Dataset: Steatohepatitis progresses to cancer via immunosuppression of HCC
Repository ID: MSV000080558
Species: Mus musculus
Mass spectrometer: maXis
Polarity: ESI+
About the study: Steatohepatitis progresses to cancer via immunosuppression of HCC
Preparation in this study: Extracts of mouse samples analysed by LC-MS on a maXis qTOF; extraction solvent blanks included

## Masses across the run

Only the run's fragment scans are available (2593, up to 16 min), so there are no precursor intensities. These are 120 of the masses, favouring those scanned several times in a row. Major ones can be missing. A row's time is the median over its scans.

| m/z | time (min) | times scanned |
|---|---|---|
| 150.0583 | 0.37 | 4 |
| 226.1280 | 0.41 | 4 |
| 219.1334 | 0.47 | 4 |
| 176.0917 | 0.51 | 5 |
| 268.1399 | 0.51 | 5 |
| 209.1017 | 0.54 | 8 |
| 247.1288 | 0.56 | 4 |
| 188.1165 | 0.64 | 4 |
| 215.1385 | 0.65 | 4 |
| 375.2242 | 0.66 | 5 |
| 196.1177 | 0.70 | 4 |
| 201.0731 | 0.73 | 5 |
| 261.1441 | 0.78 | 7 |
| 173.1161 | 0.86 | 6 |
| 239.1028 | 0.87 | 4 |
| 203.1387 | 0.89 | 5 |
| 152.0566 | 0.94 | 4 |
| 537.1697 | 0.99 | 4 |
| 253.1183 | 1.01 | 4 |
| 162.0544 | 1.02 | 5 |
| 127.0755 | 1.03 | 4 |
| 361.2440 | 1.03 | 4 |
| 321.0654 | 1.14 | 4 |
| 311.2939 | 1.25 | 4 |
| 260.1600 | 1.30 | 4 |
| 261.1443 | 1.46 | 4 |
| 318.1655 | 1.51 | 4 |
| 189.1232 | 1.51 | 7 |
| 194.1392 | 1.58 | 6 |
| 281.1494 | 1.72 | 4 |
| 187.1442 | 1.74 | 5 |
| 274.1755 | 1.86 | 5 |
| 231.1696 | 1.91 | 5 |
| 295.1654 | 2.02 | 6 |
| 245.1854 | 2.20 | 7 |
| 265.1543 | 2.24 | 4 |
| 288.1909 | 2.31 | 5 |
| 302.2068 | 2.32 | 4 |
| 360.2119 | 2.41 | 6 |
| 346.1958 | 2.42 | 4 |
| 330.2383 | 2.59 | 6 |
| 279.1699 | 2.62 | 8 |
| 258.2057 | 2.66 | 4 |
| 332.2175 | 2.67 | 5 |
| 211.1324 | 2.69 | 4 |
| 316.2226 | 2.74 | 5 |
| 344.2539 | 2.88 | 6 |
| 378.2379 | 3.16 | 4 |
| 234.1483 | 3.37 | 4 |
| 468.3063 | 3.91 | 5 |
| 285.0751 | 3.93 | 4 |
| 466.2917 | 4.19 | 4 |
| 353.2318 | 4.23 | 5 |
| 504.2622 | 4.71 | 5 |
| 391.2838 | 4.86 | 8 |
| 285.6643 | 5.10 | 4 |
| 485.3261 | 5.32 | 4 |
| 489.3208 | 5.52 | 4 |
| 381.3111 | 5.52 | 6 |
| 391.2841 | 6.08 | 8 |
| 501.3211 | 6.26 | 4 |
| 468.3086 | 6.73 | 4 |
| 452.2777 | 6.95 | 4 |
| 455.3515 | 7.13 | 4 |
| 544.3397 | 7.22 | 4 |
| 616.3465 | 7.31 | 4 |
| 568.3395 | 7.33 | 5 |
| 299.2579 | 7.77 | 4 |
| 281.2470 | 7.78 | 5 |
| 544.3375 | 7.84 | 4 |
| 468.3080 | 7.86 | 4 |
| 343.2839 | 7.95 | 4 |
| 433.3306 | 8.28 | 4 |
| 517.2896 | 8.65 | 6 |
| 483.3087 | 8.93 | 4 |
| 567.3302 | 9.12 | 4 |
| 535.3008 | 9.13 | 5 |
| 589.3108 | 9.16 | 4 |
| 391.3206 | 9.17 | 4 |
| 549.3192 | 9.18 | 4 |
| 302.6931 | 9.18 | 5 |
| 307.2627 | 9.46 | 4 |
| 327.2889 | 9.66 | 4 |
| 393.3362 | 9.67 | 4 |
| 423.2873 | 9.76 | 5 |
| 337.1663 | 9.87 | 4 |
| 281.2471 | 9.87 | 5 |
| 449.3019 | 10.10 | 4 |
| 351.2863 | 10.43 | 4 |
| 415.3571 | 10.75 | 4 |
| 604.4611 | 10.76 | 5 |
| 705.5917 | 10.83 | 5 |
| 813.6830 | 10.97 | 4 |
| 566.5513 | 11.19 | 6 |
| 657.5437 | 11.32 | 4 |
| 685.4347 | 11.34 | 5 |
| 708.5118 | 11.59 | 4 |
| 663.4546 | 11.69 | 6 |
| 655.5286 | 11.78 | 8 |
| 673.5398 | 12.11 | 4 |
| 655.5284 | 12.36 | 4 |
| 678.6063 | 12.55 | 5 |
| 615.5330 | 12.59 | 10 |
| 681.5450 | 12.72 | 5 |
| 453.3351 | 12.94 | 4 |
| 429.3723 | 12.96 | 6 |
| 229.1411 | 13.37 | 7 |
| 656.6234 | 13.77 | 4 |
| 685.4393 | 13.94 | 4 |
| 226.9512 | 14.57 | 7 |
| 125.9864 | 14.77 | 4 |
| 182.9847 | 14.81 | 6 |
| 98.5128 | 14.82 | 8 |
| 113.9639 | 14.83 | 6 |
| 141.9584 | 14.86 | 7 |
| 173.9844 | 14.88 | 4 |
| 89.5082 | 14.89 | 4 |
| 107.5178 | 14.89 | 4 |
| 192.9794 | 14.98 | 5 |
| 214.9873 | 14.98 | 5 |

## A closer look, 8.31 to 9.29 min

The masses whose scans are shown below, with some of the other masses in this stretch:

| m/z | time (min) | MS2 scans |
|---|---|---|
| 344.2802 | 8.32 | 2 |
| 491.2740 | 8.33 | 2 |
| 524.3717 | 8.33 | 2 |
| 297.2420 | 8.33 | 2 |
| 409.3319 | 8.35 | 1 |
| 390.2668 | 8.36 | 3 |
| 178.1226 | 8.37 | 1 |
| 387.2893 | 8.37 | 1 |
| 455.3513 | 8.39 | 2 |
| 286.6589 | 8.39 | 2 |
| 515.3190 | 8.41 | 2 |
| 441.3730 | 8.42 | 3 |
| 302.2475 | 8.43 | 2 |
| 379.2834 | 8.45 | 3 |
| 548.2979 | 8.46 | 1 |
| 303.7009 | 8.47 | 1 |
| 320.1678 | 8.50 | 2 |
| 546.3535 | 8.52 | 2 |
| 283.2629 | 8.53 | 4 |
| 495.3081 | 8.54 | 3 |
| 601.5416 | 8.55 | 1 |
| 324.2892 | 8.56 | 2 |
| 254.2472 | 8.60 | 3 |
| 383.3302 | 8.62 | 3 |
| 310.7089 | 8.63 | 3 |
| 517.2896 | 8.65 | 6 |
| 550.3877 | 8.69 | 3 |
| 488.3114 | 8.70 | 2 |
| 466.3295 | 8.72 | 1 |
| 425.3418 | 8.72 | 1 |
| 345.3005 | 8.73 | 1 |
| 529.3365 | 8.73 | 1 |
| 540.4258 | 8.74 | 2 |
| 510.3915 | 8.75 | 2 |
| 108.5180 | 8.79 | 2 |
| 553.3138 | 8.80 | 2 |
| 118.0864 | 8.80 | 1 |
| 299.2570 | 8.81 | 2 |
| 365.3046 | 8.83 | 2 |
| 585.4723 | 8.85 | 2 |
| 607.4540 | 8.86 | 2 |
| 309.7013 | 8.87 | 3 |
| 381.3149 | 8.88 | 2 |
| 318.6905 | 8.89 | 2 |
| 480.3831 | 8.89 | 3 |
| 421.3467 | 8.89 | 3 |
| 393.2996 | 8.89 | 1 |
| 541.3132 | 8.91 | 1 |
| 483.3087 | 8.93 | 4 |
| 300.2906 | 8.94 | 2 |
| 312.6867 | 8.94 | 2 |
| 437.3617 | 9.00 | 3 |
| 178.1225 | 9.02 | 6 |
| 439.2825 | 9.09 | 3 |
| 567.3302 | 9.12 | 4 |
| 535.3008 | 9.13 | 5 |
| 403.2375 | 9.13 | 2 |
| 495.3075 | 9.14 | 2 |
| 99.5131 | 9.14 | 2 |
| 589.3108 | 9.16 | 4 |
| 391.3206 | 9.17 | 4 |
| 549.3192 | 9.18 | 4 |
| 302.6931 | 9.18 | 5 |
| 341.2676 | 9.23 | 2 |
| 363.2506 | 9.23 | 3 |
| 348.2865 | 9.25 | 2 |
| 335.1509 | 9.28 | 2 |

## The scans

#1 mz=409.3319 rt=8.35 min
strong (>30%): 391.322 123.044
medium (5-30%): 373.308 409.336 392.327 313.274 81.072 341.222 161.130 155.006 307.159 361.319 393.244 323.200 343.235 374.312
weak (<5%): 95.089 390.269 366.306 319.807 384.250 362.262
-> Neutral losses: H2O to 391.322. C25H45O4+; most likely C25H44O4 as [M+H]+. No structure assigned. Confidence 0.75.

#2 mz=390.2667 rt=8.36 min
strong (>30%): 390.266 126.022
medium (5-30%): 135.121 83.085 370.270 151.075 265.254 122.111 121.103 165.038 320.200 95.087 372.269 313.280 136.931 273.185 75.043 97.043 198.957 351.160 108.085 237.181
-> A weak lead: FA 18:1 amide of taurine, C20H39NO4S, [M+H]+. Confidence 0.58.

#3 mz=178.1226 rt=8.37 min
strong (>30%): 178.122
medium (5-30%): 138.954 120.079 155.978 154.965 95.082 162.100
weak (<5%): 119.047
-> Tentative composition C11H16NO+.

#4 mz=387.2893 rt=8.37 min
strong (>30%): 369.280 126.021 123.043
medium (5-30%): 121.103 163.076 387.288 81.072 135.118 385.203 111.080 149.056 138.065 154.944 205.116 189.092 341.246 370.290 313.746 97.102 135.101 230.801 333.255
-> The ion is C25H39O3+. Confidence 0.97.

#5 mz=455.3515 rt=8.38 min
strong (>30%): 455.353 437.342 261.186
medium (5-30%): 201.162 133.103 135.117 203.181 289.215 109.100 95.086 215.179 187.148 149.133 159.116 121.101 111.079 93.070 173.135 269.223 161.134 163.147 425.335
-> Neutral losses: H2O to 437.342. The ion is C30H47O3+.

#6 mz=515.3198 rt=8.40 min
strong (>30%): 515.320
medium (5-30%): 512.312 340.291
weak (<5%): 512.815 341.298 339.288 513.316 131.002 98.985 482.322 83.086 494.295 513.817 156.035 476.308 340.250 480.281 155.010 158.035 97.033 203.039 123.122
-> Neutral losses: C6H8O6 to 339.288. Small ions: 83.086 C6H11+.

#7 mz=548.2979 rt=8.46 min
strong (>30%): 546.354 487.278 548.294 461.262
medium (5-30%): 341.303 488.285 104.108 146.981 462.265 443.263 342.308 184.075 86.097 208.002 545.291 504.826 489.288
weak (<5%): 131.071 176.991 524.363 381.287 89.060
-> The ion is C24H48NNaO9P+.

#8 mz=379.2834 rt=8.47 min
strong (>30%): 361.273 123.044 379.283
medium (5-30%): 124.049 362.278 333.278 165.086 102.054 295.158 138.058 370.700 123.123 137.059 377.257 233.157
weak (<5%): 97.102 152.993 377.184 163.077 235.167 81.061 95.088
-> Neutral losses: H2O to 361.273, CH2O2 to 333.278. The ion is C23H39O4+. A better scan would help confirm this. Confidence 0.93.

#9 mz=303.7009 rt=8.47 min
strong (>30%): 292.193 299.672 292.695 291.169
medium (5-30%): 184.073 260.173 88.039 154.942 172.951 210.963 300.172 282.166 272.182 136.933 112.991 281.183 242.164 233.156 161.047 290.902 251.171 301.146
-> Small ions: 88.039 C3H6NO2+.

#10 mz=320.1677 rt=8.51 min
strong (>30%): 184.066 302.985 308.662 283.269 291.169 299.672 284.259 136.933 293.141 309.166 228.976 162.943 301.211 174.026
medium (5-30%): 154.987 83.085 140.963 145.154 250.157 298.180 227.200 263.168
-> Small ions: 83.085 C6H11+.

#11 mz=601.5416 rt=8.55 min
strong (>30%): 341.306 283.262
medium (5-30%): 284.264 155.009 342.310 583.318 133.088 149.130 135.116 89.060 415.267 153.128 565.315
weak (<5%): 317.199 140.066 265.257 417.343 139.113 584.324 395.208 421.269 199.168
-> Tentative composition C36H73O6+. A better scan would help confirm this. Confidence 0.77.

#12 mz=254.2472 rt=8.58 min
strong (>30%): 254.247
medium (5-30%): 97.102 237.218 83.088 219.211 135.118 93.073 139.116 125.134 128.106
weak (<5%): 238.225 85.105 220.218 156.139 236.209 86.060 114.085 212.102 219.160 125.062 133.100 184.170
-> Neutral losses: H2O + NH3 to 219.211. The ion is C16H32NO+.

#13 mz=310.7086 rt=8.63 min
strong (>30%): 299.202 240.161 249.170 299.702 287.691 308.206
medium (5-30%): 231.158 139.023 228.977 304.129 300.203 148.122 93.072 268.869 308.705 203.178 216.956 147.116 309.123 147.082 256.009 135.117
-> No confident match or formula.

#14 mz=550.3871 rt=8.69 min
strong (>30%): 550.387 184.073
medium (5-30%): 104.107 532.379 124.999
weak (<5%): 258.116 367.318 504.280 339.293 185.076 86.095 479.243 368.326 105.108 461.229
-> lysophosphatidylcholine; LPC 20:1; C28H56NO7P; [M+H]+.

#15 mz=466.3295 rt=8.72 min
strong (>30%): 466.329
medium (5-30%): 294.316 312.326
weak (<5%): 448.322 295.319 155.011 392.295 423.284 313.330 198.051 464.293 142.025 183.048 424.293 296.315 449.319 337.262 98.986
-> LPE O-18:1, C23H48NO6P, [M+H]+ (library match).

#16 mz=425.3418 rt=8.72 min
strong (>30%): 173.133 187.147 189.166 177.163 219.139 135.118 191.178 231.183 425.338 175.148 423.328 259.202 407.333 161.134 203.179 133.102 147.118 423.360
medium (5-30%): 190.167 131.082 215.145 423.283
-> Tentative composition C29H45O2+.

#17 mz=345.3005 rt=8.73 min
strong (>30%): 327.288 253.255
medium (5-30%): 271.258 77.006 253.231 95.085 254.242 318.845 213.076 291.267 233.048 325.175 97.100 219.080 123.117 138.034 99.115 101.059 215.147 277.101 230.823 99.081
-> Likely the lipid MG 17:0 (C20H40O4, [M+H]+).

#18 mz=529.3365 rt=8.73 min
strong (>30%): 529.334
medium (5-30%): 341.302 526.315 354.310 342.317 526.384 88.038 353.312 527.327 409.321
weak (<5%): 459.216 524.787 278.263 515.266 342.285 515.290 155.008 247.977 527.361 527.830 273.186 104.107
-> Small ions: 104.107 C5H14NO+.

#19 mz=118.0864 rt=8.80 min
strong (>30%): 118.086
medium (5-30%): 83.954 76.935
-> The ion is C5H12NO2+. A better scan would help confirm this.

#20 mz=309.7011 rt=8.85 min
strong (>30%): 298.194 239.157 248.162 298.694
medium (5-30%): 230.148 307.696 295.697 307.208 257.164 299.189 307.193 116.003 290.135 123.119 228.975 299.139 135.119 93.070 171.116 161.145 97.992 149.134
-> Small ions: 93.070 C7H9+.

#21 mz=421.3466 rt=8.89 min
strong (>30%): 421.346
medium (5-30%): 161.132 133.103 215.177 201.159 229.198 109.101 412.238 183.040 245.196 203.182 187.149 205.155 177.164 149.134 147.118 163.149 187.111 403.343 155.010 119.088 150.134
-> Tentative composition C30H45O+.

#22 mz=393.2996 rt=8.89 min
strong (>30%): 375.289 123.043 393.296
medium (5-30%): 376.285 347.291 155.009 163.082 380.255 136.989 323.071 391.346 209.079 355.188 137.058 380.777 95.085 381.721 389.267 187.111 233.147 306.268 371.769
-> Neutral losses: H2O to 375.289. The ion is C24H41O4+.

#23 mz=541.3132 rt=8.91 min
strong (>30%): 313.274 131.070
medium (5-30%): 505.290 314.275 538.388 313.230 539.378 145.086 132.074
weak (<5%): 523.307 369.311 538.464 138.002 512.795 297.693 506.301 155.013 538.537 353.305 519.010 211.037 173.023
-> Tentative composition C25H50O10P+.

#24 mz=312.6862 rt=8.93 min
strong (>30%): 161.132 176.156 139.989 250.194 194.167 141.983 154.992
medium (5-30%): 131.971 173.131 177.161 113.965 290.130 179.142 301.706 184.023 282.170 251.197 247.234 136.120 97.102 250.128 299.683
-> Small ions: 97.102 C7H13+.

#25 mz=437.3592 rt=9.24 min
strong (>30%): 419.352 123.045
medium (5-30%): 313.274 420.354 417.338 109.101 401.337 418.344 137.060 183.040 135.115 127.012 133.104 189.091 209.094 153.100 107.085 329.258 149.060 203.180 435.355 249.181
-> Neutral losses: 2 H2O to 401.337. Small ions: 123.045 C7H7O2+, 109.101 C8H13+, 107.085 C8H11+.

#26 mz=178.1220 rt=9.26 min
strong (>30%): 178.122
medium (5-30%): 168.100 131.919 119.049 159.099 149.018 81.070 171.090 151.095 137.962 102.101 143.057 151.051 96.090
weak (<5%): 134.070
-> Neutral losses: C3H9N to 119.049. The ion is C11H16NO+. A better scan would help confirm this.

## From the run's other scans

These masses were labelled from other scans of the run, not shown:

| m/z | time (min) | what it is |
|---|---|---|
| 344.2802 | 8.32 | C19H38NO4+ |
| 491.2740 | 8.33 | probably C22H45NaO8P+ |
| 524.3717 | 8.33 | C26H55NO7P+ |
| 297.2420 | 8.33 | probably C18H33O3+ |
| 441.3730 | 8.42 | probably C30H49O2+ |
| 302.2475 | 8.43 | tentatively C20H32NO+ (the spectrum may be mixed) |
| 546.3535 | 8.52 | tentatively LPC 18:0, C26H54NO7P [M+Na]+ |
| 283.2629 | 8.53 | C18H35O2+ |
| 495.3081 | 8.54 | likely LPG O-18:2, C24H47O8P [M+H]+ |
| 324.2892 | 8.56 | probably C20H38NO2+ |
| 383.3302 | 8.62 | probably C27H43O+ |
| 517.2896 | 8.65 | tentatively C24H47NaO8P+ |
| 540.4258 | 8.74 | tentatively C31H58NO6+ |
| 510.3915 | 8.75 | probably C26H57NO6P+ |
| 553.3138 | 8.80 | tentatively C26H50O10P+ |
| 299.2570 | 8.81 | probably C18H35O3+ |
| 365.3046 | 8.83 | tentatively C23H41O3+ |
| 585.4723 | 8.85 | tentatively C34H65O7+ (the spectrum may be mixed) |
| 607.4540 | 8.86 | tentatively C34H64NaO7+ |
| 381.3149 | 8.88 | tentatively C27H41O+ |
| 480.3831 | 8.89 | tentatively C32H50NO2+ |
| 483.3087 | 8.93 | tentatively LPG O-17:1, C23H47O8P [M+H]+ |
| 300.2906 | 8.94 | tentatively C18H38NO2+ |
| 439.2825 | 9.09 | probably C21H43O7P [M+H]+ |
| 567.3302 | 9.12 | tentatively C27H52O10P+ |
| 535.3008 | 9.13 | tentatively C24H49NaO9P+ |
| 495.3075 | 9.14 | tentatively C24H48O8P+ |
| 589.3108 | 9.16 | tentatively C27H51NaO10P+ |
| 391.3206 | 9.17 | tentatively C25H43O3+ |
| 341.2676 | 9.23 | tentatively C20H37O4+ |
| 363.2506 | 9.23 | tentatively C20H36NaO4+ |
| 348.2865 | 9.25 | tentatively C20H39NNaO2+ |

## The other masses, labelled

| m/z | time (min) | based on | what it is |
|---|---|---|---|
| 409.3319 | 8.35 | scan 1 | probably C25H44O4 [M+H]+ |
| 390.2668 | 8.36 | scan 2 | tentatively FA 18:1 amide of taurine, C20H39NO4S [M+H]+ |
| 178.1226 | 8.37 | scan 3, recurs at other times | tentatively C11H16NO+ (perhaps background, or a peak's tail) |
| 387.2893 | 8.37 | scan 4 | C25H39O3+ |
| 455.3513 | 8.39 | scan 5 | probably C30H47O3+ |
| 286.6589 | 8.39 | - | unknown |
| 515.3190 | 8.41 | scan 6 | unknown |
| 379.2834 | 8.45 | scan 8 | probably C23H39O4+ |
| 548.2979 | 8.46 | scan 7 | probably C24H48NNaO9P+ |
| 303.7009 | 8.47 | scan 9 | unknown |
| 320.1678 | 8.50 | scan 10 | unknown |
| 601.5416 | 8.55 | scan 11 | tentatively C36H73O6+ |
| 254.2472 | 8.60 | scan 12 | probably C16H32NO+ |
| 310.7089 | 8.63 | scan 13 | unknown |
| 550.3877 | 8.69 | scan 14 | LPC 20:1, C28H56NO7P [M+H]+ |
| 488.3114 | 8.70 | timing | probably [M+Na]+ of the molecule that gives 466.3295 (putatively LPE O-18:1) |
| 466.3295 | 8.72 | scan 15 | putatively LPE O-18:1, C23H48NO6P [M+H]+ |
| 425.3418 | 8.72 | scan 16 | tentatively C29H45O2+ |
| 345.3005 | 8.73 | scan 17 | likely MG 17:0, C20H40O4 [M+H]+ |
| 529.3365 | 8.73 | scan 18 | unknown |
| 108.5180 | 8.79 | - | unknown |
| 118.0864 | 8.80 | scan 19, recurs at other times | probably C5H12NO2+ (perhaps background, or a peak's tail) |
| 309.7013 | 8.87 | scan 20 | unknown |
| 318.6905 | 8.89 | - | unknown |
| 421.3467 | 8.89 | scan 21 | tentatively C30H45O+ |
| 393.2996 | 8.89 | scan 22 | probably C24H41O4+ |
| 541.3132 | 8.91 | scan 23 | tentatively C25H50O10P+ |
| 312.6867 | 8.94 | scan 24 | unknown |
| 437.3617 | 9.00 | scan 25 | unknown |
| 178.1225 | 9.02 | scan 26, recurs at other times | probably C11H16NO+ (perhaps background, or a peak's tail) |
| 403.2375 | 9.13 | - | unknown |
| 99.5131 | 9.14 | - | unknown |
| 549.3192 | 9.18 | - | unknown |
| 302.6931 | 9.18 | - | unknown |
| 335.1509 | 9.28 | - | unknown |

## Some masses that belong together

- At 8.72 min, 2 masses probably come from one molecule, putatively LPE O-18:1 (C23H48NO6P): 466.3295 [M+H]+ and 488.3114 [M+Na]+.